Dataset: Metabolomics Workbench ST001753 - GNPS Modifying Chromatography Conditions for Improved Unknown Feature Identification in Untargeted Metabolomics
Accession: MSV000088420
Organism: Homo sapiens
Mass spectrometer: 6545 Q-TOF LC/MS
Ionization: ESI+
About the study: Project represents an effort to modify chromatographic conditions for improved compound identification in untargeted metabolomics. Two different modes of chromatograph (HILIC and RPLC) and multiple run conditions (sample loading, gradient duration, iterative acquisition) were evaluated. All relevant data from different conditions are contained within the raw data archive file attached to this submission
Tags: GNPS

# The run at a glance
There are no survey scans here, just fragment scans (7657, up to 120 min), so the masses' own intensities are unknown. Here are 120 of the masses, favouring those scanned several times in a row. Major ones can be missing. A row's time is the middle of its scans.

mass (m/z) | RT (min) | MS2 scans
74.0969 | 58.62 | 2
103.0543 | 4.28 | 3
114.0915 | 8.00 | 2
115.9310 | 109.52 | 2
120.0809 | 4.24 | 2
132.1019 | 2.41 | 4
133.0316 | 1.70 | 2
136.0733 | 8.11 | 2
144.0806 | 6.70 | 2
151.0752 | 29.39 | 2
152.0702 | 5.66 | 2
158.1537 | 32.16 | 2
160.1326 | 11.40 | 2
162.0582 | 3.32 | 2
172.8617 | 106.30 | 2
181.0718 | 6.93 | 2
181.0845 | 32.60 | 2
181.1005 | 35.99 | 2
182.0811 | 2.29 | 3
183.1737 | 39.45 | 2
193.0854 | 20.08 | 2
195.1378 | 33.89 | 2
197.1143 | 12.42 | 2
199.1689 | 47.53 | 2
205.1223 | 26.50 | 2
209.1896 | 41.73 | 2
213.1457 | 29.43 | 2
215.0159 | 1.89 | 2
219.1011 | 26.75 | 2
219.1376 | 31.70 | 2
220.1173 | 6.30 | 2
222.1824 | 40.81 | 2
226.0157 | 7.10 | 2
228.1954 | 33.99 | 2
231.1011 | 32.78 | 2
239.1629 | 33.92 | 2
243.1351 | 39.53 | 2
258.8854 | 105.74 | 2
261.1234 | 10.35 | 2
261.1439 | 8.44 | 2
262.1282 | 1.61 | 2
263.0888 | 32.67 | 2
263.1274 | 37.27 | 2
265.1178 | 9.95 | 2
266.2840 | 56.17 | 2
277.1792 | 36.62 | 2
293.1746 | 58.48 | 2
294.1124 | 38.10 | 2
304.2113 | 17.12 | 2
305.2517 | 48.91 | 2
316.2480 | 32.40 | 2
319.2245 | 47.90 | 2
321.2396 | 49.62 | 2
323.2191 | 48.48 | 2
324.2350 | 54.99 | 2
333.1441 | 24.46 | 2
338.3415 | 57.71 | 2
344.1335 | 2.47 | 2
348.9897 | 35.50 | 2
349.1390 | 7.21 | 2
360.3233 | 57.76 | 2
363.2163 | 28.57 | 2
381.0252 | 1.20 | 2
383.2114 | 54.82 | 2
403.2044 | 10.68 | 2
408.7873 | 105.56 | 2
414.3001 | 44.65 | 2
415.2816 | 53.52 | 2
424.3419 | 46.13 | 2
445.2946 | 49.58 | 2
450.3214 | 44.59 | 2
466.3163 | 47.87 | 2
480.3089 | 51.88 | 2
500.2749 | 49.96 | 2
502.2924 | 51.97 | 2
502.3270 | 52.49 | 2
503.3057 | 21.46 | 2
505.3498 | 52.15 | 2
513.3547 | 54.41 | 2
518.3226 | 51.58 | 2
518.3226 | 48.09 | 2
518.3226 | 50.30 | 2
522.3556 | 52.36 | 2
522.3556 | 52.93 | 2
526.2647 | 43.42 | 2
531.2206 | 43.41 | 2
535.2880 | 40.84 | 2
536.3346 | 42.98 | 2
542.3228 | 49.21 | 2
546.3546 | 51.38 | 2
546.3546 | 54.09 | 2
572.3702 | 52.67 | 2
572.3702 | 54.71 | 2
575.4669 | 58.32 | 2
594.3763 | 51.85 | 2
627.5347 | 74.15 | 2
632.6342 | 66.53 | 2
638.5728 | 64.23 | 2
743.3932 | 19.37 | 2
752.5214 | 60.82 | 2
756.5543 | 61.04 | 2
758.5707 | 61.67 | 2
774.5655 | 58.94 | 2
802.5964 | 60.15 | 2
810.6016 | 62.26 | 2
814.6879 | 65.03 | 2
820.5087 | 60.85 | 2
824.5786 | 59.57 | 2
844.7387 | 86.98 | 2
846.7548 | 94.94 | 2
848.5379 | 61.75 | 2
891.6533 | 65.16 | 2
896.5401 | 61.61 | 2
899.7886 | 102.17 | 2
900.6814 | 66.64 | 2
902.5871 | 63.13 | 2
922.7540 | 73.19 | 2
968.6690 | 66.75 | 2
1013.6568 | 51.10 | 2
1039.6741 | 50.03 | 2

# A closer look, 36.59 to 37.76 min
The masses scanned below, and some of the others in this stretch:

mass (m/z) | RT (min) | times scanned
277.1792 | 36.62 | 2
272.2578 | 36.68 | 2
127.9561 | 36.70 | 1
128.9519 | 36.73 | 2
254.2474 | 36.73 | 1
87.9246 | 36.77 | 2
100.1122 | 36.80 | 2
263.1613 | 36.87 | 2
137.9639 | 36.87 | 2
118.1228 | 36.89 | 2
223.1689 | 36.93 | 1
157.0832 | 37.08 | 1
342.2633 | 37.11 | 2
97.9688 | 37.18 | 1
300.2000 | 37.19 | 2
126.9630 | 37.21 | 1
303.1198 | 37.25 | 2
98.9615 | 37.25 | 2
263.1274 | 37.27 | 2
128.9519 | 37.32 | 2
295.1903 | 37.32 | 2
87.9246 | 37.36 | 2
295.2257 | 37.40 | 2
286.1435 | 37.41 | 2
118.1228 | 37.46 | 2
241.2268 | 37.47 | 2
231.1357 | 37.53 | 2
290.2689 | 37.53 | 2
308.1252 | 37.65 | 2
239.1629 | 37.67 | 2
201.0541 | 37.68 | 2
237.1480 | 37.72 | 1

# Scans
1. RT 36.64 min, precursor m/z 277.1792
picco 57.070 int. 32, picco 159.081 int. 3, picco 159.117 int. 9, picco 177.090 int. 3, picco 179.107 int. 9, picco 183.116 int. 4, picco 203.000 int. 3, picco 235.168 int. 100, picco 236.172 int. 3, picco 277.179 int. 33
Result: C17H25O3+; most likely C17H24O3 as [M+H]+. No structure assigned.
Ranked candidates for C17H24O3 [M+H]+: (2,6-ditert-butyl-4-formylphenyl) acetate, CC(=O)Oc1c(C(C)(C)C)cc(C=O)cc1C(C)(C)C: 0.10; (3,6-ditert-butyl-2-formylphenyl) acetate, CC(=O)Oc1c(C(C)(C)C)ccc(C(C)(C)C)c1C=O: 0.04; C=C1C(C2C(CCC(C)=O)C2(C)C)=CCC1OC(C)=O: 0.04; something else: 0.82
Assigned peaks: 57.070 = C4H9+; 159.117 = C12H15+; 179.107 = C11H15O2+; 183.116 = C14H15+; 235.168 = C15H23O2+; 277.179 = C17H25O3+ precursor

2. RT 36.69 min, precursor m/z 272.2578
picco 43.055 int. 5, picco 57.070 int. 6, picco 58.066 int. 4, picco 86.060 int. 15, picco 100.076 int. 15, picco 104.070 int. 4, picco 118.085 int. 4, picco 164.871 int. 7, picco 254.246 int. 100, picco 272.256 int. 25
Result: C16H34NO2+; most likely C16H33NO2 as [M+H]+. No structure assigned.
Ranked candidates for C16H33NO2 [M+H]+: CCCCCCCCCCCCN1CCOC(O)C1 (in silico): 0.11; something else: 0.89
Assigned peaks: 43.055 = C3H7+; 57.070 = C4H9+; 86.060 = C4H8NO+; 100.076 = C5H10NO+; 104.070 = C4H10NO2+; 254.246 = C16H32NO+; 272.256 = C16H34NO2+ precursor

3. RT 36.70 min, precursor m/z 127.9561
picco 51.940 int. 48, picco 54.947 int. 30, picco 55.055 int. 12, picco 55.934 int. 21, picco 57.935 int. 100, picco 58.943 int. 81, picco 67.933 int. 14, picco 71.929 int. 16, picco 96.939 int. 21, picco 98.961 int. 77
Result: Likely inorganic or metal-containing ion.

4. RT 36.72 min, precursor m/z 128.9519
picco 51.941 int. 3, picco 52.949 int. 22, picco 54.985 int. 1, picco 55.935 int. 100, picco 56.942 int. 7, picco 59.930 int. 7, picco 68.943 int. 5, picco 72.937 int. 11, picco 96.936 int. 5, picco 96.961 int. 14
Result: Likely inorganic or metal-containing ion.

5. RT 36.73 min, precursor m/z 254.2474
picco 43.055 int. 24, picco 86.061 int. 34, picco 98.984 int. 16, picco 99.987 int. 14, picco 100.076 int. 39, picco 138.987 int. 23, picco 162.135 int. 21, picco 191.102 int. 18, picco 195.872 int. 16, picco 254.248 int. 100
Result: Ion formula probably C16H32NO+.

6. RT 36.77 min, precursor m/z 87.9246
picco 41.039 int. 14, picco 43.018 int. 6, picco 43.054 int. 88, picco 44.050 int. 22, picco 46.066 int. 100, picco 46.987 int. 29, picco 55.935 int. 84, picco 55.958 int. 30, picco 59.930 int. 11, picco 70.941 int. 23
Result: Losses from the precursor: CO to 59.930. No formula scored well. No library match.

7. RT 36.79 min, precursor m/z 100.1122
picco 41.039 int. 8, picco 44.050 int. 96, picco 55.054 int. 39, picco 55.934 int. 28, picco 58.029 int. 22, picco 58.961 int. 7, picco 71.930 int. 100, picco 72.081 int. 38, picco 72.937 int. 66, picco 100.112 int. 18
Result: C6H14N+; most likely C6H13N as [M+H]+. No structure assigned.

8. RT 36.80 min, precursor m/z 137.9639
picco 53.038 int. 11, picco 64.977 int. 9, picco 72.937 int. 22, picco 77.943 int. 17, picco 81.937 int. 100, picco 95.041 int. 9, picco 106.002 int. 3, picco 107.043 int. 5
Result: Likely inorganic or metal-containing ion.

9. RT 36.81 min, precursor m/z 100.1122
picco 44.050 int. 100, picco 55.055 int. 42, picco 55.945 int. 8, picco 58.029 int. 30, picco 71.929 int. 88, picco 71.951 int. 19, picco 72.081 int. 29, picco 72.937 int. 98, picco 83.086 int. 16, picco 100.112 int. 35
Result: C6H14N+; most likely C6H13N as [M+H]+. No structure assigned.

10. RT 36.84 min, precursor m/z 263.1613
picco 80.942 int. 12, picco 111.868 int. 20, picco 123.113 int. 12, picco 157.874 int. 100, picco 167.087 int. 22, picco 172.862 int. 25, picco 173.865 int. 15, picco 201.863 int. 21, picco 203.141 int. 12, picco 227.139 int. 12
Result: Losses from the precursor: 2 H2O to 227.139, C2H4O2 to 203.141. No formula scored well. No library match.

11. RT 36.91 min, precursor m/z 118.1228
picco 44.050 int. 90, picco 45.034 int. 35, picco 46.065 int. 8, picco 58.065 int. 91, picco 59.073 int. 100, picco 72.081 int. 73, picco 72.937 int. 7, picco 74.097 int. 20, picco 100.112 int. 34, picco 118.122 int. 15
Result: Likely N,N-Diethylethanolamine, CCN(CC)CCO (C6H15NO, [M+H]+). Likely class: Organonitrogen compounds.
Ranked candidates for C6H15NO [M+H]+: N,N-Diethylethanolamine, CCN(CC)CCO: 0.80; something else: 0.20
Assigned peaks: 44.050 = C2H6N+; 45.034 = C2H5O+; 46.065 = C2H8N+; 58.065 = C3H8N+; 72.081 = C4H10N+; 74.097 = C4H12N+; 100.112 = C6H14N+; 118.122 = C6H16NO+ precursor

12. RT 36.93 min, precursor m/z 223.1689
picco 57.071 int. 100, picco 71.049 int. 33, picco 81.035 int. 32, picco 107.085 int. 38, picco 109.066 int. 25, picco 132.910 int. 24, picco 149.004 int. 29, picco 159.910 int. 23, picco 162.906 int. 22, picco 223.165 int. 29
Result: Ion formula C14H23O2+; adduct and structure open.

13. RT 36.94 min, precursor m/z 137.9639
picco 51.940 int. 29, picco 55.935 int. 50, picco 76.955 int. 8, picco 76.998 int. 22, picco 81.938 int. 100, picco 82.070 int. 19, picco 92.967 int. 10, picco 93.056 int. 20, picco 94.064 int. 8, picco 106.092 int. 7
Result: Likely inorganic or metal-containing ion. This scan alone may not settle the call.

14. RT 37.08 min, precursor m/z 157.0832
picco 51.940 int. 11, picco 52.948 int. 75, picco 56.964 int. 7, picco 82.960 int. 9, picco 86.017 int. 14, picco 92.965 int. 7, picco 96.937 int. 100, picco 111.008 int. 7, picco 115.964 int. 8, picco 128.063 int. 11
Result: Likely inorganic or metal-containing ion.

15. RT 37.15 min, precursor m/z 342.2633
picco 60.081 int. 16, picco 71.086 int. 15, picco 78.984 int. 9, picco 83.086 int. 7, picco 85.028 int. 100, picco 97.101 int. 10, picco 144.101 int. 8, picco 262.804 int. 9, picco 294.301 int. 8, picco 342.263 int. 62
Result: Ion formula C19H36NO4+; adduct and structure open. Likely class: Fatty Acyls.
Assigned peaks: 60.081 = C3H10N+; 71.086 = C5H11+; 83.086 = C6H11+; 85.028 = C4H5O2+; 97.101 = C7H13+; 144.101 = C7H14NO2+; 342.263 = C19H36NO4+ precursor

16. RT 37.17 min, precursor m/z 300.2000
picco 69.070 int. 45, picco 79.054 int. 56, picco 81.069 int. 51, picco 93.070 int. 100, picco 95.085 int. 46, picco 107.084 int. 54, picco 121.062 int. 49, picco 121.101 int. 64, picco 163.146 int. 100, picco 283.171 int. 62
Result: Ion formula probably C16H30NO2S+. This scan alone may not settle the call.
Assigned peaks: 69.070 = C5H9+; 79.054 = C6H7+; 81.069 = C6H9+; 93.070 = C7H9+; 95.085 = C7H11+; 107.084 = C8H11+; 121.101 = C9H13+; 283.171 = C16H27O2S+

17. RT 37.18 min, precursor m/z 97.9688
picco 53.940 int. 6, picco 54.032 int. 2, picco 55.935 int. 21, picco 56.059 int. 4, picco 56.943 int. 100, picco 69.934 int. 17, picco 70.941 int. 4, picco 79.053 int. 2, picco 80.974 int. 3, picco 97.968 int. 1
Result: Likely inorganic or metal-containing ion.

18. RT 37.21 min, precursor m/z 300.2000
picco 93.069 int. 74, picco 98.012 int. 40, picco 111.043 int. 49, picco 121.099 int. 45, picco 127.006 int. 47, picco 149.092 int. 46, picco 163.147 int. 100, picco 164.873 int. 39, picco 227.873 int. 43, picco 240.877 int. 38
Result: Ion formula probably C16H30NO2S+. This scan alone may not settle the call. Some main peaks are unassigned, so the spectrum may be mixed.

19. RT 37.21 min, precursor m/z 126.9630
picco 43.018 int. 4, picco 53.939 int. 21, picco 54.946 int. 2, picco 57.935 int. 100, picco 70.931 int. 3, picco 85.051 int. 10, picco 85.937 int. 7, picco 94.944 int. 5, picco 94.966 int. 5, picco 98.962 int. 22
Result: Likely inorganic or metal-containing ion.

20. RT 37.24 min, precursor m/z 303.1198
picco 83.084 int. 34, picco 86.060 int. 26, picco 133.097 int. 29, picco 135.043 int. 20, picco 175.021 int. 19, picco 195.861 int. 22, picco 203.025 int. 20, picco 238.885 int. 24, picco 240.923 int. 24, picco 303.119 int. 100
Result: Ion formula probably C15H20NaO5+.

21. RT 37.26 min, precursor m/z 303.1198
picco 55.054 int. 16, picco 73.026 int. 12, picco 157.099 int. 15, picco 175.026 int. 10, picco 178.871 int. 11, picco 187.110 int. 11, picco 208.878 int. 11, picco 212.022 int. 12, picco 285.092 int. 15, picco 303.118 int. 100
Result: By mass alone: 55.054 C4H7+. No formula scored well. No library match.

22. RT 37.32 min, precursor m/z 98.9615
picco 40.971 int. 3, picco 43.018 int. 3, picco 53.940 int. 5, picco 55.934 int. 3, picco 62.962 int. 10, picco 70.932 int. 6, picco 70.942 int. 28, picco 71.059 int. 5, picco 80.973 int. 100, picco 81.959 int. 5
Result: Likely inorganic or metal-containing ion.

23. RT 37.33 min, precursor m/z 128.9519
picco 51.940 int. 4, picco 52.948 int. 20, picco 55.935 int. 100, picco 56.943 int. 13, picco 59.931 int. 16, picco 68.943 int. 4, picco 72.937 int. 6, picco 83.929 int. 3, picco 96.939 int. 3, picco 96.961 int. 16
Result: Likely inorganic or metal-containing ion.

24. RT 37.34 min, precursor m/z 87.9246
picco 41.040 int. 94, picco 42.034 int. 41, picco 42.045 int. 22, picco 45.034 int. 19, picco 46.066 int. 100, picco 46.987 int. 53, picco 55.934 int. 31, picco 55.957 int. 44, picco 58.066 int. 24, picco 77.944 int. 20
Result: No formula scored well. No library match.

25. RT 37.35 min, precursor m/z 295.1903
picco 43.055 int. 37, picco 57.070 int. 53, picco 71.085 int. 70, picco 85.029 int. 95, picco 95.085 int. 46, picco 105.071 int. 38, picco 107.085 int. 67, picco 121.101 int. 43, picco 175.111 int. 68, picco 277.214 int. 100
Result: C17H27O4+; most likely C17H26O4 as [M+H]+. No structure assigned.
Assigned peaks: 43.055 = C3H7+; 57.070 = C4H9+; 71.085 = C5H11+; 85.029 = C4H5O2+; 95.085 = C7H11+; 107.085 = C8H11+; 121.101 = C9H13+; 175.111 = C12H15O+

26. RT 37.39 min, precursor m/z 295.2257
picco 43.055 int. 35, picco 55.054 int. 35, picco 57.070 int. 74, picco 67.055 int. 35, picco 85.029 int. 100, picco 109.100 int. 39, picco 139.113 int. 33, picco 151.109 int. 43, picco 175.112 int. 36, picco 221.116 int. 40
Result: Ion formula probably C18H31O3+.
Assigned peaks: 43.055 = C3H7+; 55.054 = C4H7+; 57.070 = C4H9+; 67.055 = C5H7+; 85.029 = C4H5O2+; 109.100 = C8H13+

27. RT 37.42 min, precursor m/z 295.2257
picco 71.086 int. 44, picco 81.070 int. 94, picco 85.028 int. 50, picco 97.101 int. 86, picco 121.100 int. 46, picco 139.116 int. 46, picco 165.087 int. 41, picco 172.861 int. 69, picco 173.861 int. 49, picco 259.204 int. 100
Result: Ion formula C18H31O3+; adduct and structure open. Some main peaks are unassigned, so the spectrum may be mixed.

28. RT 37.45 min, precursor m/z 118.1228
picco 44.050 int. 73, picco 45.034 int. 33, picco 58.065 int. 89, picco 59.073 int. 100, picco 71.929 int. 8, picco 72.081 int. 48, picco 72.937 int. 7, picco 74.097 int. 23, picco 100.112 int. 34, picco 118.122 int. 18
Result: Likely N,N-Diethylethanolamine, CCN(CC)CCO (C6H15NO, [M+H]+). Likely class: Organonitrogen compounds.
Ranked candidates for C6H15NO [M+H]+: N,N-Diethylethanolamine, CCN(CC)CCO: 0.80; something else: 0.20
Assigned peaks: 44.050 = C2H6N+; 45.034 = C2H5O+; 58.065 = C3H8N+; 72.081 = C4H10N+; 100.112 = C6H14N+; 118.122 = C6H16NO+ precursor

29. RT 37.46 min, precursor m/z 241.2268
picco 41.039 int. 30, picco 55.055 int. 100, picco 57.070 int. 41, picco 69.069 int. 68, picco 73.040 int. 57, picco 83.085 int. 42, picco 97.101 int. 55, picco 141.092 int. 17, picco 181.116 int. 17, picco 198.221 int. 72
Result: C14H29N2O+; most likely C14H28N2O as [M+H]+. No structure assigned.
Ranked candidates for C14H28N2O [M+H]+: 5,5-dipentyl-1,3-diazinan-2-one, CCCCCC1(CCCCC)CNC(=O)NC1: 0.08; 4-undecylimidazolidin-2-one, CCCCCCCCCCCC1CNC(=O)N1: 0.08; something else: 0.84
Assigned peaks: 41.039 = C3H5+; 55.055 = C4H7+; 57.070 = C4H9+; 69.069 = C5H9+; 73.040 = C2H5N2O+; 83.085 = C6H11+; 97.101 = C7H13+; 198.221 = C13H28N+

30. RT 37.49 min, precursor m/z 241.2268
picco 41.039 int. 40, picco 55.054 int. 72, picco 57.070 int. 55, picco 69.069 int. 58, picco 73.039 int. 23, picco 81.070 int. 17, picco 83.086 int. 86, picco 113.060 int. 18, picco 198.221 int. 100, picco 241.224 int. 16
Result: C14H29N2O+; most likely C14H28N2O as [M+H]+. No structure assigned.
Assigned peaks: 41.039 = C3H5+; 55.054 = C4H7+; 57.070 = C4H9+; 69.069 = C5H9+; 73.039 = C2H5N2O+; 81.070 = C6H9+; 83.086 = C6H11+; 198.221 = C13H28N+; 241.224 = C14H29N2O+ precursor

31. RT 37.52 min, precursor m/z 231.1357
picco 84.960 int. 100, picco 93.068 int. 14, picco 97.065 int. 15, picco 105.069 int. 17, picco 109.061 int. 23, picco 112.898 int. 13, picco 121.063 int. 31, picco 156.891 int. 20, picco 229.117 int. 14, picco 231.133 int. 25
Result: Ion formula probably C13H20NaO2+. Some main peaks are unassigned, so the spectrum may be mixed.

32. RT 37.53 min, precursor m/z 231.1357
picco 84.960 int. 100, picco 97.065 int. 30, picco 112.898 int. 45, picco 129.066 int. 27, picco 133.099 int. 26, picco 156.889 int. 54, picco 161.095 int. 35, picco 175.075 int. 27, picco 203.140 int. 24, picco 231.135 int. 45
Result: Losses from the precursor: CO to 203.140. By mass alone: 97.065 C6H9O+. No formula scored well. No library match.

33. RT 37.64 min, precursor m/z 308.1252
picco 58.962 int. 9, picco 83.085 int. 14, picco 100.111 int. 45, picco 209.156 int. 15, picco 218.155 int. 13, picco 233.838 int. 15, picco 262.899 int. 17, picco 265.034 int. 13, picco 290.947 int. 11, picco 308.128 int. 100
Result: By mass alone: 100.111 C6H14N+, 83.085 C6H11+. No formula scored well. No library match.

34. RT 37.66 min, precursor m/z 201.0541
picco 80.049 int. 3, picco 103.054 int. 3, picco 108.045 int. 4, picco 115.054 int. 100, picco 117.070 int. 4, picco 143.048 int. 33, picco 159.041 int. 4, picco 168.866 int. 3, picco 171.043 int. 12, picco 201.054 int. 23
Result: Ion formula C12H9O3+; adduct and structure open. Likely class: Benzodioxoles.
Assigned peaks: 115.054 = C9H7+; 117.070 = C9H9+; 143.048 = C10H7O+; 171.043 = C11H7O2+; 201.054 = C12H9O3+ precursor

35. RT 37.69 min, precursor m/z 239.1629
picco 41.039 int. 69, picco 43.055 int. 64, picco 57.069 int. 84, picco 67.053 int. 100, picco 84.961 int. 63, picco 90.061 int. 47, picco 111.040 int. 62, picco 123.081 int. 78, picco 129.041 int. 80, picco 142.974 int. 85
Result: By mass alone: 67.053 C5H7+, 57.069 C4H9+, 43.055 C3H7+, 41.039 C3H5+. No formula scored well. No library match.

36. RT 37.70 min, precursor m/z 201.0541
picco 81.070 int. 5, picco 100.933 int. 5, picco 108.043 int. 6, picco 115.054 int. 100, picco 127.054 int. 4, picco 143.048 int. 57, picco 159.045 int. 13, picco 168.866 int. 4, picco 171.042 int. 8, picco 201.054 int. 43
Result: Ion formula C12H9O3+; adduct and structure open. Likely class: Benzodioxoles.
Assigned peaks: 115.054 = C9H7+; 127.054 = C10H7+; 143.048 = C10H7O+; 159.045 = C10H7O2+; 201.054 = C12H9O3+ precursor

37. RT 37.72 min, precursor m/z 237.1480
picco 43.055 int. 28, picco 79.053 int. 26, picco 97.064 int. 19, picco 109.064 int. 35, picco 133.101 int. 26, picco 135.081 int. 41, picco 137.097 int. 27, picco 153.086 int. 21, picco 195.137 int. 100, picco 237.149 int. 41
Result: Ion formula C14H21O3+; adduct and structure open.
Ranked candidates for C14H20O3 [M+H]+: Terrefuranone, CCC=CC=CC1(C)OC(CC(C)O)=CC1=O: 0.08; Asperfuranone A, CC=CC1=CC(=O)C(C)(C=CCCC(C)O)O1: 0.07; something else: 0.85
Assigned peaks: 43.055 = C3H7+; 79.053 = C6H7+; 109.064 = C7H9O+; 133.101 = C10H13+; 135.081 = C9H11O+; 137.097 = C9H13O+; 195.137 = C12H19O2+; 237.149 = C14H21O3+ precursor

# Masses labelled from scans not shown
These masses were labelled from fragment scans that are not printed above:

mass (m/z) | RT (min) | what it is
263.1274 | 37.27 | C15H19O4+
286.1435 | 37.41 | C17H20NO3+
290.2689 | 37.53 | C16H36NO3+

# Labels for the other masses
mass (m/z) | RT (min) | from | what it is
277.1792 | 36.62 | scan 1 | probably C17H24O3 [M+H]+
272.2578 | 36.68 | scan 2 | probably C16H33NO2 [M+H]+
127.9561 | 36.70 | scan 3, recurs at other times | probably an inorganic or metal-containing ion (perhaps background, or a peak's tail)
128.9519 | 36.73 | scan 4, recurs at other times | probably an inorganic or metal-containing ion (perhaps background, or a peak's tail)
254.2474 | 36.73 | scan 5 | tentatively C16H32NO+
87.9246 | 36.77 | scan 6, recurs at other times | unknown (perhaps background, or a peak's tail)
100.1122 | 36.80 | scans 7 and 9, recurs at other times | probably C6H13N [M+H]+ (perhaps background, or a peak's tail)
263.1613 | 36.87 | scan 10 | unknown
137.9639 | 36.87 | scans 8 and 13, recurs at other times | probably an inorganic or metal-containing ion (perhaps background, or a peak's tail)
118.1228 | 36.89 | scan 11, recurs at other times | likely N,N-Diethylethanolamine, C6H15NO [M+H]+, usually a lab contaminant (perhaps background, or a peak's tail)
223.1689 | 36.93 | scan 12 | probably C14H23O2+
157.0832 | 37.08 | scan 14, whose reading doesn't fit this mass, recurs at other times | unknown (perhaps background, or a peak's tail)
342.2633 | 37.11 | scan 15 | C19H36NO4+
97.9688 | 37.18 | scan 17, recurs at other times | probably an inorganic or metal-containing ion (perhaps background, or a peak's tail)
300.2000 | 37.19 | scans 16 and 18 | tentatively C16H30NO2S+
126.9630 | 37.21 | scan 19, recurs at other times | probably an inorganic or metal-containing ion (perhaps background, or a peak's tail)
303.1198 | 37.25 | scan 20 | tentatively C15H20NaO5+
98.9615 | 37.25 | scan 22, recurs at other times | probably an inorganic or metal-containing ion (perhaps background, or a peak's tail)
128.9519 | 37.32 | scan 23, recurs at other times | probably an inorganic or metal-containing ion (perhaps background, or a peak's tail)
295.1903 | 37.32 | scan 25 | probably C17H26O4 [M+H]+
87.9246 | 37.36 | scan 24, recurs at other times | unknown (perhaps background, or a peak's tail)
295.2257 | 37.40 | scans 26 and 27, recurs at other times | tentatively C18H31O3+ (perhaps background, or a peak's tail)
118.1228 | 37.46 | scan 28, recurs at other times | likely N,N-Diethylethanolamine, C6H15NO [M+H]+, usually a lab contaminant (perhaps background, or a peak's tail)
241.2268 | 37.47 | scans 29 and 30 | probably C14H28N2O [M+H]+
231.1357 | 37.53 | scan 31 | tentatively C13H20NaO2+ (the spectrum may be mixed)
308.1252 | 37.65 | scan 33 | unknown
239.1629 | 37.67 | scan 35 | unknown
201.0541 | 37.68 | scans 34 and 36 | C12H9O3+
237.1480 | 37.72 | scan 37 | C14H21O3+